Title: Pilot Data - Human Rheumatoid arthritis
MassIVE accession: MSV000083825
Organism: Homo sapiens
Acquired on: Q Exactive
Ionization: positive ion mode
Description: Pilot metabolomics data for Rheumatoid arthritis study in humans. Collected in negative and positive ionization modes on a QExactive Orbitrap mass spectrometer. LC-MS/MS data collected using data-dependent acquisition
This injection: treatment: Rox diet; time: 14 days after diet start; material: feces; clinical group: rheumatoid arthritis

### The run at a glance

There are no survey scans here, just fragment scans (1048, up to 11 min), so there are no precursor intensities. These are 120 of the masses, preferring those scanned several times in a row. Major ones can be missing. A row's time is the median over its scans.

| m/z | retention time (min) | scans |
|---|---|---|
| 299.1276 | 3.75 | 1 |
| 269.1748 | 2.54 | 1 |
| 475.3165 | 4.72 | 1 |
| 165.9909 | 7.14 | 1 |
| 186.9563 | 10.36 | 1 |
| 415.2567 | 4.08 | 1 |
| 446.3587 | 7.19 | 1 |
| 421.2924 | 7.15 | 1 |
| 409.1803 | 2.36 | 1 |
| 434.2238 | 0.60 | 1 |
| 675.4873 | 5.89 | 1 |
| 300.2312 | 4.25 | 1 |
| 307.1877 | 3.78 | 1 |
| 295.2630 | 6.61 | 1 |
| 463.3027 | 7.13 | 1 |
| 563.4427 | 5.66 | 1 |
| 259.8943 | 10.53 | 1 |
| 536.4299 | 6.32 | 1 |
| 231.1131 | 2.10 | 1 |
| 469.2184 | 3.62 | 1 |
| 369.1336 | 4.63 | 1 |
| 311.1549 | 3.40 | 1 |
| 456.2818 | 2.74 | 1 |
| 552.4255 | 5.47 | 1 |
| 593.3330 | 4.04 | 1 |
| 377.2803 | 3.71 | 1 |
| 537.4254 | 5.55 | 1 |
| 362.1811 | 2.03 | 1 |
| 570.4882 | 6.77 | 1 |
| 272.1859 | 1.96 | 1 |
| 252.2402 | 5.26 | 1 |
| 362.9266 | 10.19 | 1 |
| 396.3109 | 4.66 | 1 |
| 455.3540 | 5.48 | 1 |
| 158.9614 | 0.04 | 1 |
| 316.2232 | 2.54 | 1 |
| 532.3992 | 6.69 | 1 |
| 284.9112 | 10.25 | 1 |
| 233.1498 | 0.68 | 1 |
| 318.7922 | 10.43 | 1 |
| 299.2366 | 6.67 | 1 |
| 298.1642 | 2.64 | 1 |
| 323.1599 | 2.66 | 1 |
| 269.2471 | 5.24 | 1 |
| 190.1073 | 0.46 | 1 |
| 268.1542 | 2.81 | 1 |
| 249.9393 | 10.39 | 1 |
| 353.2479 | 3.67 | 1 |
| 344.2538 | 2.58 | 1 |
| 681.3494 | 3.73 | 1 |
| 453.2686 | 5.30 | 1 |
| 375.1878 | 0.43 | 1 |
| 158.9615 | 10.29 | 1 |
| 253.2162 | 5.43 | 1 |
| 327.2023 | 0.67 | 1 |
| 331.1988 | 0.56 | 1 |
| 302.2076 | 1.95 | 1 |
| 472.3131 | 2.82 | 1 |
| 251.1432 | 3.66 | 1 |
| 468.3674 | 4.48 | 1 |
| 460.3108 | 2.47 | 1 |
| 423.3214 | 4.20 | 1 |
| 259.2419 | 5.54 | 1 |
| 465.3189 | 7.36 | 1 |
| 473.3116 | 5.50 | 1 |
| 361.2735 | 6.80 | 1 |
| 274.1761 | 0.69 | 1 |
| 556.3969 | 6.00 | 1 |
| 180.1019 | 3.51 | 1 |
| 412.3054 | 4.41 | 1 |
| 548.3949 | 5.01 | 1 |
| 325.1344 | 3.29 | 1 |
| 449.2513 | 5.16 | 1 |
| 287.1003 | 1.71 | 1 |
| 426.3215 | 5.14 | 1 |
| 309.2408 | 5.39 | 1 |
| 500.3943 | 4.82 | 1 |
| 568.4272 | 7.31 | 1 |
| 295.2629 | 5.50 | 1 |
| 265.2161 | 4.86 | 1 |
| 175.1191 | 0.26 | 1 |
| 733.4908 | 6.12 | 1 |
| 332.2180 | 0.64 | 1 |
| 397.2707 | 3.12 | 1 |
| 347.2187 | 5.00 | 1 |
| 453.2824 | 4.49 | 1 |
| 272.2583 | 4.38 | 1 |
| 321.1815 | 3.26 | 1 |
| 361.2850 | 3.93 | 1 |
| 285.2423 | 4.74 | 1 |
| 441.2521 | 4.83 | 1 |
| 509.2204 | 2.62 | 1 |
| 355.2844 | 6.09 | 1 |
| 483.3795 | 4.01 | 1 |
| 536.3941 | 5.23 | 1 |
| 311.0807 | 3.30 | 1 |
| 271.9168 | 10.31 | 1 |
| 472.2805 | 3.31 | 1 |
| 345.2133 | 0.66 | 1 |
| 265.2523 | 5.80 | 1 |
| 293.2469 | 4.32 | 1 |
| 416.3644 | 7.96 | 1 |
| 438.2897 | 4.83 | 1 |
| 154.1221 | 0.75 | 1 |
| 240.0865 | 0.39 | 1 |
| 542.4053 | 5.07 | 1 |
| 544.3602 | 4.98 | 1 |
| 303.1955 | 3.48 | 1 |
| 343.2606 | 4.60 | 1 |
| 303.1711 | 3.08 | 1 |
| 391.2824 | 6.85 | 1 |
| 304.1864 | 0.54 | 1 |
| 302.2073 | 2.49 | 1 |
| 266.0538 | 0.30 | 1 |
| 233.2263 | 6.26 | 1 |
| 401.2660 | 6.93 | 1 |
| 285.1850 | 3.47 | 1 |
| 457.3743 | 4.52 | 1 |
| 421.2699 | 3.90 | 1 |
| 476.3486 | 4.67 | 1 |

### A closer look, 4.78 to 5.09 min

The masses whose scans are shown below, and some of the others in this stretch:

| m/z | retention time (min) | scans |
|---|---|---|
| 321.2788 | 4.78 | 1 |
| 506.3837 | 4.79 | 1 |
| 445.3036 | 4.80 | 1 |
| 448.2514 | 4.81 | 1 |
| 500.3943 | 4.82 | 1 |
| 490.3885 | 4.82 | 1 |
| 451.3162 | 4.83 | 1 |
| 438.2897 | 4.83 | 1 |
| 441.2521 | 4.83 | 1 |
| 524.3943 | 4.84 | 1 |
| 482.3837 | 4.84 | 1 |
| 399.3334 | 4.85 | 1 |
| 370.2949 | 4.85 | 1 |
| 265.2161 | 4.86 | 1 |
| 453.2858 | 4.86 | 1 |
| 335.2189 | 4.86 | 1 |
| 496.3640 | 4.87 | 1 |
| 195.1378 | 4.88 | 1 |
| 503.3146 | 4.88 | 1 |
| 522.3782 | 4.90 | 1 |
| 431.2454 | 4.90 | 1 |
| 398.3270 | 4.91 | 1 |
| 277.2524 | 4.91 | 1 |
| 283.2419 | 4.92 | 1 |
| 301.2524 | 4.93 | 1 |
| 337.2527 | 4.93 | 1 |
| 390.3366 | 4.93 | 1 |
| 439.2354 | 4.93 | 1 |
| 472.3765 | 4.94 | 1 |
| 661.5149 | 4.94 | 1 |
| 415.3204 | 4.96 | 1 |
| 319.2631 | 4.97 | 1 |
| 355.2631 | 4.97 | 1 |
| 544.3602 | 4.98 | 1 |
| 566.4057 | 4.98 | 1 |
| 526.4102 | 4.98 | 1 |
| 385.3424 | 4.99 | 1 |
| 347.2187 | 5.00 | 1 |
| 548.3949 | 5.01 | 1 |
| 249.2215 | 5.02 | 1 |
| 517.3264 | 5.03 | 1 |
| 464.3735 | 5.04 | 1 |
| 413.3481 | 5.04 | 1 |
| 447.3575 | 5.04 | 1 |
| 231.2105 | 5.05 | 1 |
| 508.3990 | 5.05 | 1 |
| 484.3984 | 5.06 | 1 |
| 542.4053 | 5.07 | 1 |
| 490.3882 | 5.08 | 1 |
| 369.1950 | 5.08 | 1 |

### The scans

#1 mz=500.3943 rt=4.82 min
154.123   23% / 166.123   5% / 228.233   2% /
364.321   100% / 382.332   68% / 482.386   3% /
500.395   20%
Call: Ion C28H54NO6+, likely [M+H]+ of C28H53NO6; structure open.

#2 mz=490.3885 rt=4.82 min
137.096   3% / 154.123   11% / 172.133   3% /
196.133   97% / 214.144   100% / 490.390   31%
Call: Ion formula C30H52NO4+; adduct and structure open.

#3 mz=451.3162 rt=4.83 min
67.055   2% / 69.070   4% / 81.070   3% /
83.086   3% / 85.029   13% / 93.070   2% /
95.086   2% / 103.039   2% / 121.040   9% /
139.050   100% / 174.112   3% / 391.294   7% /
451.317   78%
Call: By mass alone: 139.050 C6H7N2O2+, 85.029 C4H5O2+.

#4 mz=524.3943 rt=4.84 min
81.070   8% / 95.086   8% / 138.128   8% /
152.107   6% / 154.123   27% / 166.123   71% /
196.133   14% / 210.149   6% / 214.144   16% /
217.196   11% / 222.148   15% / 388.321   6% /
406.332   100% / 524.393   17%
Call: Ion formula C30H54NO6+; adduct and structure open.

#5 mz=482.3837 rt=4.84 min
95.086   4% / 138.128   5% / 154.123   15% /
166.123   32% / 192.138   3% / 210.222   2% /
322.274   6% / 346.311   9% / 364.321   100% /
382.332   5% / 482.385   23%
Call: Elutes with scan 1, and the two masses fit one molecule, C28H53NO6, as [M+H]+ there and [M+H-H2O]+ here. That would make the ion C28H52NO5+.

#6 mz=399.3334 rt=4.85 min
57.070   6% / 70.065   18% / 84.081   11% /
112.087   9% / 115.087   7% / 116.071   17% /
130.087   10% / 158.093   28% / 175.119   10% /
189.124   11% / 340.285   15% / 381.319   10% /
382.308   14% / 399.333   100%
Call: Ion C21H43N4O3+, likely [M+H]+ of C21H42N4O3; structure open. Class: Carboxylic acids and derivatives.

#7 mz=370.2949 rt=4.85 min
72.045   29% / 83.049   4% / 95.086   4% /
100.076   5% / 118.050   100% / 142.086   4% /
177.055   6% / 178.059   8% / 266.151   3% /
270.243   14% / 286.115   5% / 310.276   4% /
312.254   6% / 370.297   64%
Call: Best ion formula, uncertain: C21H40NO4+.

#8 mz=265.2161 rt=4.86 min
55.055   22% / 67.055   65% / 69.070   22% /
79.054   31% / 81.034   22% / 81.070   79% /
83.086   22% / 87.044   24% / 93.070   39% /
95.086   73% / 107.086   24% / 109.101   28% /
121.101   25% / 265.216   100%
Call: Ion formula C17H29O2+; adduct and structure open.

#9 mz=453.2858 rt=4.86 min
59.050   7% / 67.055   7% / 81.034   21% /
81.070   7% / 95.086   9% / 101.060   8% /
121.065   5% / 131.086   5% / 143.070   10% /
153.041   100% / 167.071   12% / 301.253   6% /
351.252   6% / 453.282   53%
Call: By mass alone: 167.071 C9H11O3+, 143.070 C7H11O3+, 101.060 C5H9O2+, 95.086 C7H11+, 81.034 C5H5O+. Tentative formulas, best first: C26H37N4O3+, score 0.39.

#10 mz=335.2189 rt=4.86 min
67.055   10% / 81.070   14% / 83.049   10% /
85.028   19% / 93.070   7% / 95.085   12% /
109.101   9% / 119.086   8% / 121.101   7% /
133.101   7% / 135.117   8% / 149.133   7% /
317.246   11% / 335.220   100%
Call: By mass alone: 95.085 C7H11+, 85.028 C4H5O2+, 83.049 C5H7O+, 81.070 C6H9+, 67.055 C5H7+.

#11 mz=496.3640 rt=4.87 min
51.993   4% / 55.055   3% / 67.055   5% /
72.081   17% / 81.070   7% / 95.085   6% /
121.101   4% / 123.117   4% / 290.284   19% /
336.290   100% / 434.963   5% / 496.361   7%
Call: By mass alone: 95.085 C7H11+, 81.070 C6H9+, 72.081 C4H10N+. Tentative formulas, best first: C28H50NO6+, score 0.57. If right, neutral C28H49NO6, [M+H]+.

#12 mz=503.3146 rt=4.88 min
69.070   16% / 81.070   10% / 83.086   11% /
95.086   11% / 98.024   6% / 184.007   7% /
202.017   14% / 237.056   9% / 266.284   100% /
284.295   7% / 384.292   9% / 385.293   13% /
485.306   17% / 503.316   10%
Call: Best ion formula, uncertain: C25H47N2O6S+.

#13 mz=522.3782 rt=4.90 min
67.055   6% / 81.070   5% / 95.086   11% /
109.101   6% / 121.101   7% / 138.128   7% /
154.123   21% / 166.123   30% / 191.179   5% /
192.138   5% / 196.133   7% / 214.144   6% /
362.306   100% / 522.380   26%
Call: Elutes with scan 1, and together they fit one molecule, C28H53NO6, as [M+H]+ there and [M+Na]+ here. From this scan alone: Ion formula C30H52NO6+; adduct and structure open.

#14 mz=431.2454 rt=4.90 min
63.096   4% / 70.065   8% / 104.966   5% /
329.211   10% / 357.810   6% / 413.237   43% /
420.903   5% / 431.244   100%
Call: By mass alone: 70.065 C4H8N+. Possible markers: 70.065 (proline immonium). Tentative formulas, best first: C25H36ClN2O2+, score 0.80. If right, neutral C25H35ClN2O2, [M+H]+.

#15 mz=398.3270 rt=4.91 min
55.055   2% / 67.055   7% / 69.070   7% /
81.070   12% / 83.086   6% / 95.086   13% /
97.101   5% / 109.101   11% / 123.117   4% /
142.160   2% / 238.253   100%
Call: Ion formula C23H44NO4+; adduct and structure open.

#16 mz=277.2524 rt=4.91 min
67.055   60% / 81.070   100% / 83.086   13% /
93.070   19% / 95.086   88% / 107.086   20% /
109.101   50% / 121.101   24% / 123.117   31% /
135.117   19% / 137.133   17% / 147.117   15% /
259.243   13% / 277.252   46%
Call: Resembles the [M+H-H2O]+ spectrum of FA 20:2 (m/z 291.2682); the precursor differs by -CH2. That gives C19H33O+. The scaffold is a hypothesis.

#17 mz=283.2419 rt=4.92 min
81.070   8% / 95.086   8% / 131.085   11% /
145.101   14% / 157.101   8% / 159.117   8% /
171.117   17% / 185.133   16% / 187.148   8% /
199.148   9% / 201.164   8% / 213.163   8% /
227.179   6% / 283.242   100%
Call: Ion formula C21H31+; adduct and structure open.

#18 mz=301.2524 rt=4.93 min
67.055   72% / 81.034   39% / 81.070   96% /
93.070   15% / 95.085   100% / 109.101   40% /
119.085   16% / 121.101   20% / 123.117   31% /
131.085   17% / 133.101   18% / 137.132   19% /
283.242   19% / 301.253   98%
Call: Ion formula C21H33O+; adduct and structure open.

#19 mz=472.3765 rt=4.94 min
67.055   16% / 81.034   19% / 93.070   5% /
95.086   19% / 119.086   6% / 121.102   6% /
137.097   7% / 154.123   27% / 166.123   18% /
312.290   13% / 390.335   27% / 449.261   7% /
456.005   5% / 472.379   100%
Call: By mass alone: 166.123 C10H16NO+, 154.123 C9H16NO+, 95.086 C7H11+, 81.034 C5H5O+, 67.055 C5H7+. Tentative formulas, best first: C30H50NO3+, score 0.46.

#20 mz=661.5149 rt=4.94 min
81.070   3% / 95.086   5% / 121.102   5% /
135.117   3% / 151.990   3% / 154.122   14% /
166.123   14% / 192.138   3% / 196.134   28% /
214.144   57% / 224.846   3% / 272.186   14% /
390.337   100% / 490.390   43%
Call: Best ion formula, uncertain: C39H69N2O6+.

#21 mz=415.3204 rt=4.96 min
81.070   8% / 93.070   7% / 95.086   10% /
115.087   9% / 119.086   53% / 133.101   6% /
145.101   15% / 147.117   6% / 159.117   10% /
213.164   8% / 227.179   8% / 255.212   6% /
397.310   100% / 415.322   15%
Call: Ion formula C27H43O3+; adduct and structure open.
Candidates, with the chance of each: CC(CCCC(C)C1CCC2C3=CC=C4CC(O)CCC4(C)C3CCC21C)C(=O)O as [M+H]+, p=7% | trihydroxycholestanoic acid, CC(CCCC(C)C1CCC2C3C(O)CC4CC(O)CCC4(C)C3CC(O)C12C)C(=O)O as [M+H-2H2O]+, p=5% | none of these, p=88%

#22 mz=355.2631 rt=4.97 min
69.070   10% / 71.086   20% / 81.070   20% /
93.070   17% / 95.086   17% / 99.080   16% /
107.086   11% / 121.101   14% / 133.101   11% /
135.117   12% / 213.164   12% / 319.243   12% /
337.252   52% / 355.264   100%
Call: Losses from the precursor: H2O to 337.252, 2 H2O to 319.243. By mass alone: 99.080 C6H11O+, 95.086 C7H11+, 93.070 C7H9+, 81.070 C6H9+, 71.086 C5H11+.

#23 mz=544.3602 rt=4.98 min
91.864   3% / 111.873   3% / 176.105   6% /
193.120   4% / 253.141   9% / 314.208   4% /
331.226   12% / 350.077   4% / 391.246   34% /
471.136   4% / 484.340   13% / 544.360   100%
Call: Losses from the precursor: C2H4O2 to 484.340. Best ion formula, uncertain: C30H51NNaO6+. This ion alone may not settle the call.

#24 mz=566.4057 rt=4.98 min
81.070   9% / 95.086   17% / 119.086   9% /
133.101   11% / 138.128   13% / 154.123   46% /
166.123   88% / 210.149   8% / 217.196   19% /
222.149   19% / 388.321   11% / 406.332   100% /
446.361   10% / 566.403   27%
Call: Best ion formula, uncertain: C32H56NO7+.

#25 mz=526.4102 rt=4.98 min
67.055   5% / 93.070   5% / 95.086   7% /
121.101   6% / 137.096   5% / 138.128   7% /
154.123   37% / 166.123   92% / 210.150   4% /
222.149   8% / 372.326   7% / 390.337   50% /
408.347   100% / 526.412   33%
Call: Ion formula C30H56NO6+; adduct and structure open.

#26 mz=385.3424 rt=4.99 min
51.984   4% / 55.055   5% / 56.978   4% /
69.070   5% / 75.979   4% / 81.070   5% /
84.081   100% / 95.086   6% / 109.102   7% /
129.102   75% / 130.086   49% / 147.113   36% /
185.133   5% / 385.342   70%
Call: Neutral formula C22H44N2O3 ([M+H]+); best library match Lys-C16:0, SMILES CCCCCCCCCCCCCCCC(=O)NC(CCCCN)C(=O)O. Could also be CCCCCCCCCCCCCCCC(=O)NCCCCC(N)C(=O)O.

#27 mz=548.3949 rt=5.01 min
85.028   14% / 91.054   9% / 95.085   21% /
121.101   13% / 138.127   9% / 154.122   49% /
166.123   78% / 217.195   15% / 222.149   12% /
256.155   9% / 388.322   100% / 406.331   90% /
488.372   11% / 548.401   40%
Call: Best ion formula, uncertain: C32H54NO6+.

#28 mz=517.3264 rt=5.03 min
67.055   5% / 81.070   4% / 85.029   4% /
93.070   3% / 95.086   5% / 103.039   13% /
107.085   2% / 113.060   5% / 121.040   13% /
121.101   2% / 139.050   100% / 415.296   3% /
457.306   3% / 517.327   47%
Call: By mass alone: 139.050 C6H7N2O2+, 113.060 C6H9O2+, 103.039 C4H7O3+, 67.055 C5H7+. Tentative formulas, best first: C29H45N2O6+, score 0.82. If right, neutral C29H44N2O6, [M+H]+.

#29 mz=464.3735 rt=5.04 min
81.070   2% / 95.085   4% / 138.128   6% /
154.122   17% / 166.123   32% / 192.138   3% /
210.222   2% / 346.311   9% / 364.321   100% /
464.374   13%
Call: Ion formula C28H50NO4+; adduct and structure open.

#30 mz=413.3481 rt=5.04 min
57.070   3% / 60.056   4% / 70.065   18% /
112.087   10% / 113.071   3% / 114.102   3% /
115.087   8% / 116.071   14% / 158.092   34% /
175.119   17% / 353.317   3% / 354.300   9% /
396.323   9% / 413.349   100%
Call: C16:0 N-Acyl Arginine, C22H44N4O3, [M+H]+, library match (level 2). SMILES C(CCC)CCCCCCCCCCCC(=O)NC(CCCNC(=N)N)C(=O)O Branching and double-bond position are not determined by this spectrum.

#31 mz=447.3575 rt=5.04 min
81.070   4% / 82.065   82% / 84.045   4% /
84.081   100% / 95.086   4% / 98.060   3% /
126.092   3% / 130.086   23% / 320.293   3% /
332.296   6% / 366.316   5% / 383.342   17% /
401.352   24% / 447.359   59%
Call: Ion formula C27H47N2O3+; adduct and structure open.
Candidates for C27H46N2O3 [M+H]+, with the chance of each: NCCCCC(NC(=O)CCCCCCCCCCCCCCc1ccccc1)C(=O)O (in silico), p=8% | NC(CCCCNC(=O)CCCCCCCCCCCCCCc1ccccc1)C(=O)O (in silico), p=5% | none of these, p=87%

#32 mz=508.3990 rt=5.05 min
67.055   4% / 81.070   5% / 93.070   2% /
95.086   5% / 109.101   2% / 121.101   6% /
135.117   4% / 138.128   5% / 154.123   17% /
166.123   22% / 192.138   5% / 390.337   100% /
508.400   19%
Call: Ion formula C30H54NO5+; adduct and structure open.

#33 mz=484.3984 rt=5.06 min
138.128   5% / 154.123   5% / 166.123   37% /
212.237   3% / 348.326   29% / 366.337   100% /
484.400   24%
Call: Ion formula C28H54NO5+; adduct and structure open.

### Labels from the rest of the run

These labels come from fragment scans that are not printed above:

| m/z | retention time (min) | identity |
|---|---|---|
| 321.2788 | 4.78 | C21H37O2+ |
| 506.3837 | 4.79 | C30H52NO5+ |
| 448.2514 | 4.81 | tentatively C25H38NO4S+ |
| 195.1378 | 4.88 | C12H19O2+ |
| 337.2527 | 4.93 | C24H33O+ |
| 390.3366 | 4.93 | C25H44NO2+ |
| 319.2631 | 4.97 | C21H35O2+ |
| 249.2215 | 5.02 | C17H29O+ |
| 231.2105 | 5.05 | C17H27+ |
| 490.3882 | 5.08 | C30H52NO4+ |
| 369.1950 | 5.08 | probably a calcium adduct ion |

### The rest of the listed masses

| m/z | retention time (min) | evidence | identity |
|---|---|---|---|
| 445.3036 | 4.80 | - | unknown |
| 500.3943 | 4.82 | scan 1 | probably C28H53NO6 [M+H]+ |
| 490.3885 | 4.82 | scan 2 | C30H52NO4+ |
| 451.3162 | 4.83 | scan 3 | unknown |
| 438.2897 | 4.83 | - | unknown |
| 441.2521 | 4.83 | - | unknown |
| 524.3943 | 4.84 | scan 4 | C30H54NO6+ |
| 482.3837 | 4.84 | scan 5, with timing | probably [M+H-H2O]+ of the molecule that gives 500.3943 (C28H53NO6) |
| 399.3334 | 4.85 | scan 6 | probably C21H42N4O3 [M+H]+ |
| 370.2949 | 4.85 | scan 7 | tentatively C21H40NO4+ |
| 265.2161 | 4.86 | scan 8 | C17H29O2+ |
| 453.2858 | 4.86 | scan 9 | unknown |
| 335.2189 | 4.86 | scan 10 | unknown |
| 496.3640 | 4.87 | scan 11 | unknown |
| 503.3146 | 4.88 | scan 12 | tentatively C25H47N2O6S+ |
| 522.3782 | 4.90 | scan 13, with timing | C30H52NO6+, though it may just be [M+Na]+ of the molecule that gives 500.3943 (C28H53NO6) |
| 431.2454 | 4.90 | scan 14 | unknown |
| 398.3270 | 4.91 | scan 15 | C23H44NO4+ |
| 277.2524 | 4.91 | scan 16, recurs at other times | C19H33O+ (perhaps background, or a peak's tail) |
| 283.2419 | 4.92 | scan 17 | C21H31+ |
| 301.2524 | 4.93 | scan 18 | C21H33O+ |
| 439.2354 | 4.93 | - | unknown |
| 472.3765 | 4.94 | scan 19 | unknown |
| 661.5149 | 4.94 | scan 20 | tentatively C39H69N2O6+ |
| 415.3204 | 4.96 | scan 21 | C27H43O3+ |
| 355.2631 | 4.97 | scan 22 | unknown |
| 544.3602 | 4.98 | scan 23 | tentatively C30H51NNaO6+ |
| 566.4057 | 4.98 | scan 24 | tentatively C32H56NO7+ |
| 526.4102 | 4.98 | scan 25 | C30H56NO6+ |
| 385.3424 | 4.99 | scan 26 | putatively Lys-C16:0 or an isomer, C22H44N2O3 [M+H]+ |
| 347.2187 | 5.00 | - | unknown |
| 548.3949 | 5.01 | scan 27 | tentatively C32H54NO6+ |
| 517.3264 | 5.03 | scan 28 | unknown |
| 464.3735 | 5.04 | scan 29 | C28H50NO4+ |
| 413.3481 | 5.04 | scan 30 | putatively C16:0 N-Acyl Arginine or an isomer, C22H44N4O3 [M+H]+ |
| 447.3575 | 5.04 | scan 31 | C27H47N2O3+ |
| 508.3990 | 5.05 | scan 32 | C30H54NO5+ |
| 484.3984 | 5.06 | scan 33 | C28H54NO5+ |
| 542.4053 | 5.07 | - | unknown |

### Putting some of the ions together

- At 4.82 min, 2 masses probably come from one molecule, C28H53NO6: 500.3943 [M+H]+ and 482.3837 [M+H-H2O]+.